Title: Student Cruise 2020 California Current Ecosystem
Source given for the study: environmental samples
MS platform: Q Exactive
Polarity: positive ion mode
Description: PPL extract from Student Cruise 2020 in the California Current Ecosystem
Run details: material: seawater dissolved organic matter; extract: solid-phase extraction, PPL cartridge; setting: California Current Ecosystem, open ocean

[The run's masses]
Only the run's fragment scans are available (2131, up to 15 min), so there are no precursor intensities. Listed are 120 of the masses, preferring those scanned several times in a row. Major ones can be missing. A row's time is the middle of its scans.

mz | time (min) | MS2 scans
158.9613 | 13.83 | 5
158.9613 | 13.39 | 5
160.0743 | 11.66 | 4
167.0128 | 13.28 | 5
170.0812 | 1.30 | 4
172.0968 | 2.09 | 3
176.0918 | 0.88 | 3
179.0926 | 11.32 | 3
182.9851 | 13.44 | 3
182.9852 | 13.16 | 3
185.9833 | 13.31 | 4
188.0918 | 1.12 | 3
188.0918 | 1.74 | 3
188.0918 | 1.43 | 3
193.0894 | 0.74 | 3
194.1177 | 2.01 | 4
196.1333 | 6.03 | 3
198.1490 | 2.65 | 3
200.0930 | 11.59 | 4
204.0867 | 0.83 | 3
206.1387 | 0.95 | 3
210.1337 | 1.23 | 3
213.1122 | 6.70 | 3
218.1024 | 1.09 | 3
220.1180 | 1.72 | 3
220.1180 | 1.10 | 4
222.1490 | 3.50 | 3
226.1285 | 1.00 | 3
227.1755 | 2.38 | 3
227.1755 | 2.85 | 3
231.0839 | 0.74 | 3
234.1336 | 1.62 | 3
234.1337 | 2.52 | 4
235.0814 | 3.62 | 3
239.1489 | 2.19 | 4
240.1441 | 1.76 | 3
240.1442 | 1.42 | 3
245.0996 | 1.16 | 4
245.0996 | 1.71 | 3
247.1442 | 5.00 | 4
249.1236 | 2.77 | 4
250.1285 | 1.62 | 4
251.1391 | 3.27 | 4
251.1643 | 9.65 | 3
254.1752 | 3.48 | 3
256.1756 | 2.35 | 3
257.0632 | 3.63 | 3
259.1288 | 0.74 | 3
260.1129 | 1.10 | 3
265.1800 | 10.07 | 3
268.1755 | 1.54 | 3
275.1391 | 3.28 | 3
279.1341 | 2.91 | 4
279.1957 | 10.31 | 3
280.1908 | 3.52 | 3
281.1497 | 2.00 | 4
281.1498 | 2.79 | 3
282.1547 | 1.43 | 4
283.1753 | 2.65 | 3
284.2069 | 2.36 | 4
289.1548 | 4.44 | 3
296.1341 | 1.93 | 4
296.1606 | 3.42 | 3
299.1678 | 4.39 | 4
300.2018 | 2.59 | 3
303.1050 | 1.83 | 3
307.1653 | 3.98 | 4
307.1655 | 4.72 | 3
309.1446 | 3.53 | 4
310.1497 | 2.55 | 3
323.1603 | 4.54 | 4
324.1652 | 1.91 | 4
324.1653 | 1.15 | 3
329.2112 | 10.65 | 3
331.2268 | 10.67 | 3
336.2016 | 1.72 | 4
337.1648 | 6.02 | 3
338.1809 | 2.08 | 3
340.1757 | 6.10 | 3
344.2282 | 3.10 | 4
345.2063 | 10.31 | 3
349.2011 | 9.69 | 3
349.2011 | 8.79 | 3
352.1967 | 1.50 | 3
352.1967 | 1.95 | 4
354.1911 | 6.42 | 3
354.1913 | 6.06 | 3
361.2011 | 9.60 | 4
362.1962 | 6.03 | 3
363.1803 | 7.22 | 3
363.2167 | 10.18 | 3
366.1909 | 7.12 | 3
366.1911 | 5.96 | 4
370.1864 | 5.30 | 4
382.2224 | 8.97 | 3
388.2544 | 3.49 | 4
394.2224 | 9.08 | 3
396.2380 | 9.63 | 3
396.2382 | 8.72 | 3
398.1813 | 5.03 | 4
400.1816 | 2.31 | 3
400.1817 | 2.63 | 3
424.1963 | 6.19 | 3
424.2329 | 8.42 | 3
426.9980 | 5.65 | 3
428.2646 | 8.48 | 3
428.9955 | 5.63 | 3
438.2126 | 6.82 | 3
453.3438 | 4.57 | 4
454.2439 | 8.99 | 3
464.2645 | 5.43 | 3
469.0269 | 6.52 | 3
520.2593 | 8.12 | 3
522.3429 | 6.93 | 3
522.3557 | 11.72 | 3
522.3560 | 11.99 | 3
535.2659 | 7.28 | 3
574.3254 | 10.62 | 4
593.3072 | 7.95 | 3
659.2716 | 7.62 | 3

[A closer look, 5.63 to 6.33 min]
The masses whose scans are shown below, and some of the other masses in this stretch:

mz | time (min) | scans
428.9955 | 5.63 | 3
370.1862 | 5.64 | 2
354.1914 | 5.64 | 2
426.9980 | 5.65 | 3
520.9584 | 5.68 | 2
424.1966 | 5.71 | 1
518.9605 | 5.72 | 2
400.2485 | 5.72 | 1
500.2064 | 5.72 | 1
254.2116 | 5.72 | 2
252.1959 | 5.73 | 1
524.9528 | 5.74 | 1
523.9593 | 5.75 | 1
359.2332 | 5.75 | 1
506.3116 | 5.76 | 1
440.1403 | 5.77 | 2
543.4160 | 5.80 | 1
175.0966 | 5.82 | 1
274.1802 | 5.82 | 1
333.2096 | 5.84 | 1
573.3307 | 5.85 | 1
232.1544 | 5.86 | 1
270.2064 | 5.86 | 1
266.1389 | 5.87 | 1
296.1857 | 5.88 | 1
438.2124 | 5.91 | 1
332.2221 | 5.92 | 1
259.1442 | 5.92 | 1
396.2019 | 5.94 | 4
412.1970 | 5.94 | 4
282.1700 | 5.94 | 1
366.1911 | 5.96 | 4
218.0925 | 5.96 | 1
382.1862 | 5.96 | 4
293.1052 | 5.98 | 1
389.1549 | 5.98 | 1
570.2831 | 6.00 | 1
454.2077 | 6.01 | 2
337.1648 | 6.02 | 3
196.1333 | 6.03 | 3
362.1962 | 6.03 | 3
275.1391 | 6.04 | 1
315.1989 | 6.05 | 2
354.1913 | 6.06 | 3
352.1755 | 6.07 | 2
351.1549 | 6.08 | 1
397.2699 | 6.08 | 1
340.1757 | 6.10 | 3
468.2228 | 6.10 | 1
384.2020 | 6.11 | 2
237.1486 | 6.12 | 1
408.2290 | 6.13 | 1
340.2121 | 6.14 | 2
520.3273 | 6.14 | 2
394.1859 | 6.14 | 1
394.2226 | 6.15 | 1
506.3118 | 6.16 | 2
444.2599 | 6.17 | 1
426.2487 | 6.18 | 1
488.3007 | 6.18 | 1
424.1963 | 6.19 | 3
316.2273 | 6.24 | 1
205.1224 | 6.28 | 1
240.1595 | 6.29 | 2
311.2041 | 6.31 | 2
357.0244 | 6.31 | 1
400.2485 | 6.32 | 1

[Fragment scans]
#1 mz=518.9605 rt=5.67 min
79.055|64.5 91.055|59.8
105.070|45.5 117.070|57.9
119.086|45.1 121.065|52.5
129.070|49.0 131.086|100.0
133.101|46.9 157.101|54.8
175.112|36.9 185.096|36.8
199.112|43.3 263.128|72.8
Small ions: 157.101 C12H13+, 131.086 C10H11+, 117.070 C9H9+, 91.055 C7H7+, 79.055 C6H7+. Often a marker: 91.055 (benzyl or tropylium); isomers are possible. No formula scored well. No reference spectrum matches.

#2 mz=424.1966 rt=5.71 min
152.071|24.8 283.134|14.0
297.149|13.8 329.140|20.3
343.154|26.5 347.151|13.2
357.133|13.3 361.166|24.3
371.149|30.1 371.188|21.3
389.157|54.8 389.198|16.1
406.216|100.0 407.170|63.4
Composition C21H30NO8+; not identified further.

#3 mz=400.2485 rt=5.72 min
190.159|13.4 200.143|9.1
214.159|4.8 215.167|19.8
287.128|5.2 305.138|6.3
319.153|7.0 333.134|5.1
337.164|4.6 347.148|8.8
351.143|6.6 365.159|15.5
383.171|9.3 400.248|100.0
Best ion formula, uncertain: C24H34NO4+. This scan alone may not settle the call.

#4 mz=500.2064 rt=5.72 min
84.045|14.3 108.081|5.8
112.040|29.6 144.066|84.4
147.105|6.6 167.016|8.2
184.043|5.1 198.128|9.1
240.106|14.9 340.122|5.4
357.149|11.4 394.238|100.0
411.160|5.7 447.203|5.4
Small ions: 144.066 C6H10NO3+, 112.040 C5H6NO2+, 108.081 C7H10N+, 84.045 C4H6NO+. No formula scored well. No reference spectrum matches.

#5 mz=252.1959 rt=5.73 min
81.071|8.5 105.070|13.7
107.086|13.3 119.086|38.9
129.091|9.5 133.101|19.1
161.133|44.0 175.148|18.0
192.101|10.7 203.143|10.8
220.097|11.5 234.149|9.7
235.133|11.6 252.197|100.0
Composition C15H26NO2+; not identified further.

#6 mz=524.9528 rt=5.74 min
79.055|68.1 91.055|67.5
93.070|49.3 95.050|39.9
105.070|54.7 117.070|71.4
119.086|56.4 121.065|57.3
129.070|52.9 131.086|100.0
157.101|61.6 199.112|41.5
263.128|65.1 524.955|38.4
Small ions: 157.101 C12H13+, 131.086 C10H11+, 117.070 C9H9+, 91.055 C7H7+, 79.055 C6H7+. Often a marker: 91.055 (benzyl or tropylium); isomers are possible. No formula scored well. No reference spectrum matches.

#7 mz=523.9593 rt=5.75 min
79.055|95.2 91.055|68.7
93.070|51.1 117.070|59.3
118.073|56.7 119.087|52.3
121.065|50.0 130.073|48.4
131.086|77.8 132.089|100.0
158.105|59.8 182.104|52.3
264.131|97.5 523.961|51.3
Small ions: 131.086 C10H11+, 117.070 C9H9+, 93.070 C7H9+, 91.055 C7H7+, 79.055 C6H7+. Often a marker: 91.055 (benzyl or tropylium); isomers are possible. No formula scored well. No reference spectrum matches.

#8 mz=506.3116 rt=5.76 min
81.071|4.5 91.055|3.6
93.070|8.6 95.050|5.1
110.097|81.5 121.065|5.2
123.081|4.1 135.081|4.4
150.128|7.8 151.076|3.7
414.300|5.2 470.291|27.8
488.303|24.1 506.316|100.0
Best ion formula, uncertain: C28H44NO7+.

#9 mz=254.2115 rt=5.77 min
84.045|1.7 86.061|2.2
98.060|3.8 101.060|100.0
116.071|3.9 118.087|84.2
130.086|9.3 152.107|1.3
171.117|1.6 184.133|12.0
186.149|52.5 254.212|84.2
Fragments: 186.149 C10H20NO2+, 184.133 C10H18NO2+, 130.086 C6H12NO2+, 118.087 C5H12NO2+, 101.060 C5H9O2+. Composition C15H28NO2+; not identified further.

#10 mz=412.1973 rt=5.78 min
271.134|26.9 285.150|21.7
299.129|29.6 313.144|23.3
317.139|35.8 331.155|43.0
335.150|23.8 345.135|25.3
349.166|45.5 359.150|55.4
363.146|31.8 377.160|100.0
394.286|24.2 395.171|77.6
Assigned ions: 395.171 C20H27O8+, 377.160 C20H25O7+, 359.150 C20H23O6+, 349.166 C19H25O6+. Ion C20H30NO8+, likely [M+NH4]+ of C20H26O8; structure open.

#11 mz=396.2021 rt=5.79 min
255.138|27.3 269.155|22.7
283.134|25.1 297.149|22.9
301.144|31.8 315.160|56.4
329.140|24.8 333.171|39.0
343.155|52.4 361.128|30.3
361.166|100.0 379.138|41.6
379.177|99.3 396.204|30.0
Fragments: 379.177 C20H27O7+, 361.166 C20H25O6+, 315.160 C19H23O4+. Composition C20H30NO7+; not identified further.

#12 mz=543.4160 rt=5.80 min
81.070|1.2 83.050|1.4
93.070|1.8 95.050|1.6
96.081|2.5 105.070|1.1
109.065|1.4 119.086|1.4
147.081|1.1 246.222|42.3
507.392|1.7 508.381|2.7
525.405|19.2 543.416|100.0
Composition C33H55N2O4+; not identified further.

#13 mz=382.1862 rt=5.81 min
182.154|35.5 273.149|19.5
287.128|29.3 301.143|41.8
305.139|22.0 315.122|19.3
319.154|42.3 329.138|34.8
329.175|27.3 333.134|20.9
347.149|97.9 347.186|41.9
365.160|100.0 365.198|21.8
Peaks explained: 365.160 C19H25O7+, 347.149 C19H23O6+. Composition C19H28NO7+; not identified further.

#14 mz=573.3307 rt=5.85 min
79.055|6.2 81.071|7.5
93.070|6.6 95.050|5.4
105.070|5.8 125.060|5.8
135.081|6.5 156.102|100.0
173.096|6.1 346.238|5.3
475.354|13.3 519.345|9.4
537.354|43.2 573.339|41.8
Neutral losses: H3PO4 to 475.354. Small ions: 156.102 C8H14NO2+, 135.081 C9H11O+, 93.070 C7H9+, 81.071 C6H9+, 79.055 C6H7+. No formula scored well. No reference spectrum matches.

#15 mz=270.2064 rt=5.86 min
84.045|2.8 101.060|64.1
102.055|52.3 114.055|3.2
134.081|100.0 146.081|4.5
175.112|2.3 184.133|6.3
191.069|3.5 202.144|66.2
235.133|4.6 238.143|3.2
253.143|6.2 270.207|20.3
Assigned product ions: 202.144 C10H20NO3+, 184.133 C10H18NO2+, 146.081 C6H12NO3+, 134.081 C5H12NO3+, 102.055 C4H8NO2+, 101.060 C5H9O2+. Composition C15H28NO3+; not identified further. Likely class: Carboxylic acids and derivatives.

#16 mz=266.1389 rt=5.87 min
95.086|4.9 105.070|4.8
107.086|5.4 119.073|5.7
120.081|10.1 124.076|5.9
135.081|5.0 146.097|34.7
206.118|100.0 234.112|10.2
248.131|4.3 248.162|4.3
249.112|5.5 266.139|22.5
Composition C14H20NO4+; not identified further. Likely class: Carboxylic acids and derivatives.

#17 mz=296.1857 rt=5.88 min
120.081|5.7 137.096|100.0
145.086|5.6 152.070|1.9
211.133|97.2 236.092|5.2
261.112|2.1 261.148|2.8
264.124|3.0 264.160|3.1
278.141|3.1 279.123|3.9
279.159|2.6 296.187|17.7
Fragments: 211.133 C12H19O3+, 137.096 C9H13O+. Composition C16H26NO4+; not identified further.

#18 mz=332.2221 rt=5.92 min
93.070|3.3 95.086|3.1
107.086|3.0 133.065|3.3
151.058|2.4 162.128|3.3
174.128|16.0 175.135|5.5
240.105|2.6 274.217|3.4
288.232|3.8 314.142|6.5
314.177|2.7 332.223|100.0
Small ions: 162.128 C11H16N+, 107.086 C8H11+, 95.086 C7H11+, 93.070 C7H9+. No formula scored well. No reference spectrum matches.

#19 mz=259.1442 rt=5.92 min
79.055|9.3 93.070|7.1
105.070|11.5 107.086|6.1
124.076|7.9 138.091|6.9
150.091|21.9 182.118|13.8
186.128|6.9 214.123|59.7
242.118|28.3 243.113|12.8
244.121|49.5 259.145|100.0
Fragment formulas: 242.118 C15H16NO2+, 214.123 C14H16NO+, 182.118 C10H16NO2+, 150.091 C9H12NO+. Ion C15H19N2O2+, likely [M+H]+ of C15H18N2O2; structure open.

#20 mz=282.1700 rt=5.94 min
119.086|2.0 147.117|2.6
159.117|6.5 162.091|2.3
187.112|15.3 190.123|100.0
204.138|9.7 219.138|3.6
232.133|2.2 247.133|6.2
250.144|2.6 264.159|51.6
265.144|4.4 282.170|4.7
Assigned product ions: 264.159 C15H22NO3+, 190.123 C12H16NO+. Ion C15H24NO4+, likely [M+H]+ of C15H23NO4; structure open.

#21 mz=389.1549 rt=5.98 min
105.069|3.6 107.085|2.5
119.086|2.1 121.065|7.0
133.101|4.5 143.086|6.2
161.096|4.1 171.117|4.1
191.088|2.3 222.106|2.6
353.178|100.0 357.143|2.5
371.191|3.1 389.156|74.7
Best ion formula, uncertain: C22H27Cl2N2+.
Structure candidates for C22H26Cl2N2 [M+H]+, most likely first:
N,N'-bis(4-tert-butylphenyl)ethanediimidoyl dichloride, CC(C)(C)c1ccc(N=C(Cl)C(Cl)=Nc2ccc(C(C)(C)C)cc2)cc1 (0.37)
N,N'-bis(4-butylphenyl)ethanediimidoyl dichloride, CCCCc1ccc(N=C(Cl)C(Cl)=Nc2ccc(CCCC)cc2)cc1 (0.07)
N,N'-bis(2-tert-butylphenyl)ethanediimidoyl dichloride, CC(C)(C)c1ccccc1N=C(Cl)C(Cl)=Nc1ccccc1C(C)(C)C (0.07)
something else (0.49)

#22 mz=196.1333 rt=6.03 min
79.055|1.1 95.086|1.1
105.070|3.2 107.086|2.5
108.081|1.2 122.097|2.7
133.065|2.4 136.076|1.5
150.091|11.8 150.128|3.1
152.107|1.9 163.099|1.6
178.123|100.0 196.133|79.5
Composition C11H18NO2+; not identified further.

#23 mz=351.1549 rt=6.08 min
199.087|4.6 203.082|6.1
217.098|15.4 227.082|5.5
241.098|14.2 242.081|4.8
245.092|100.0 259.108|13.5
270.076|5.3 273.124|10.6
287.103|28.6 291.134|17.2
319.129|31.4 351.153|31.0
Composition C17H23N2O6+; not identified further.

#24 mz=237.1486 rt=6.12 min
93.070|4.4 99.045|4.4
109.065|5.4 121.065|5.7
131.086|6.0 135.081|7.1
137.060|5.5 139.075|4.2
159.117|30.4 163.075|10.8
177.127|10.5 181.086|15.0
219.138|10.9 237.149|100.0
Ion C14H21O3+, likely [M+H]+ of C14H20O3; structure open.

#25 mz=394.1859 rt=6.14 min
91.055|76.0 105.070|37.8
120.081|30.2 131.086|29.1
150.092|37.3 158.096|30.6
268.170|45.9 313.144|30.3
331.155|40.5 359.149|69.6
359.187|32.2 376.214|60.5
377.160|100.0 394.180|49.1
Assigned ions: 377.160 C20H25O7+, 359.149 C20H23O6+, 91.055 C7H7+. Composition C20H28NO7+; not identified further.

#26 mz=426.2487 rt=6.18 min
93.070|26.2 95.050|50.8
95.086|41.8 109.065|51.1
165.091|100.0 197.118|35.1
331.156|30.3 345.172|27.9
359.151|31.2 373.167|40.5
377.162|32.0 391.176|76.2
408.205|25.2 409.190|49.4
Composition C22H36NO7+; not identified further. This ion alone may not settle the call.

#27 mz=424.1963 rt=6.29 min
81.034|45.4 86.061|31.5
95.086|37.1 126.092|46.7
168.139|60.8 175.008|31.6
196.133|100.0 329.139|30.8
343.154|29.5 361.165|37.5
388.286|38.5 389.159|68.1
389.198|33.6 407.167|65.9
Composition C21H30NO8+; not identified further.

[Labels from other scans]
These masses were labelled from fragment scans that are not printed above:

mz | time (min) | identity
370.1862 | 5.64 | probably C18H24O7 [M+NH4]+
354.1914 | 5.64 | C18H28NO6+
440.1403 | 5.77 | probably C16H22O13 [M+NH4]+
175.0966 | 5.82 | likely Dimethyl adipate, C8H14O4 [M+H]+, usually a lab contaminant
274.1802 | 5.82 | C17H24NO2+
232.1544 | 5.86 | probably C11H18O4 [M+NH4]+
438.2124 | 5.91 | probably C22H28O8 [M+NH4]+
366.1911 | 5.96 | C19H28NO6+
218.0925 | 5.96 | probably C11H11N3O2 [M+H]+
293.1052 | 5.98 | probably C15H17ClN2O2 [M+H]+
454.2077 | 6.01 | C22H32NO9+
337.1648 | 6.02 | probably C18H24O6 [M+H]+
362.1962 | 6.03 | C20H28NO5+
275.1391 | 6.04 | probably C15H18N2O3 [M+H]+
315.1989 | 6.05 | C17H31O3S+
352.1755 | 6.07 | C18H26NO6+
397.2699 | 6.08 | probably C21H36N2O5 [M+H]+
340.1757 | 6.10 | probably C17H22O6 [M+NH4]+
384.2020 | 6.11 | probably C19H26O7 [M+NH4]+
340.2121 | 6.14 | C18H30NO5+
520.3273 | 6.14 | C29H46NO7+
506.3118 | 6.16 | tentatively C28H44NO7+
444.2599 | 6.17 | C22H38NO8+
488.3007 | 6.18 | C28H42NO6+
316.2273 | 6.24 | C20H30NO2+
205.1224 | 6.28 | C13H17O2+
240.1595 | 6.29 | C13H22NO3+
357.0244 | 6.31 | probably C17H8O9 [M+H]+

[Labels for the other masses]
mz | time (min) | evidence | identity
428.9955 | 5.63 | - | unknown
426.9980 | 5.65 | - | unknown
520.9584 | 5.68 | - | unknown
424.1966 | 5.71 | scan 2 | C21H30NO8+
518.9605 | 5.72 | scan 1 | unknown
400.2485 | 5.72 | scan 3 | tentatively C24H34NO4+
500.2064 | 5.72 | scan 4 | unknown
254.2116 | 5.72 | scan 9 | C15H28NO2+
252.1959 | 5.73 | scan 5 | C15H26NO2+
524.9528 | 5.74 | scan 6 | unknown
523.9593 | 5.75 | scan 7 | unknown
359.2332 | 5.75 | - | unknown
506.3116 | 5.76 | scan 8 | tentatively C28H44NO7+
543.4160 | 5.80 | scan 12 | C33H55N2O4+
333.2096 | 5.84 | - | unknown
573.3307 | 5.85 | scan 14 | unknown
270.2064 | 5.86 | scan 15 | C15H28NO3+
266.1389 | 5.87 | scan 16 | C14H20NO4+
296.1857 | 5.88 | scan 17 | C16H26NO4+
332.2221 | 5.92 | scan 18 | unknown
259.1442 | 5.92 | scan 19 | probably C15H18N2O2 [M+H]+
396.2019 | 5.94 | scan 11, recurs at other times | C20H30NO7+ (perhaps background, or a peak's tail)
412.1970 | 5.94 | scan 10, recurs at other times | probably C20H26O8 [M+NH4]+ (perhaps background, or a peak's tail)
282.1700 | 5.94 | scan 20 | probably C15H23NO4 [M+H]+
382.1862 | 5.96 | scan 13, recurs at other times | C19H28NO7+ (perhaps background, or a peak's tail)
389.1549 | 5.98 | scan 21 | tentatively C22H27Cl2N2+
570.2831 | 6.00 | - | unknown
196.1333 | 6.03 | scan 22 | C11H18NO2+
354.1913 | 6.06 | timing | probably [M+NH4]+ of the molecule that gives 337.1648 (C18H24O6)
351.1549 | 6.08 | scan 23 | C17H23N2O6+
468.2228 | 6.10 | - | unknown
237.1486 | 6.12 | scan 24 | probably C14H20O3 [M+H]+
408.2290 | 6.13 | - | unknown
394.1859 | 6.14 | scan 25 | C20H28NO7+
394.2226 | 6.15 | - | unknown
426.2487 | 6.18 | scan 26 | probably C22H36NO7+
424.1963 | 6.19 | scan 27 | C21H30NO8+
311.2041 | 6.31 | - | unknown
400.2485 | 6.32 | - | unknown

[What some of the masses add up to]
- At 6.02 min, 2 masses probably come from one molecule, C18H24O6: 337.1648 [M+H]+ and 354.1913 [M+NH4]+.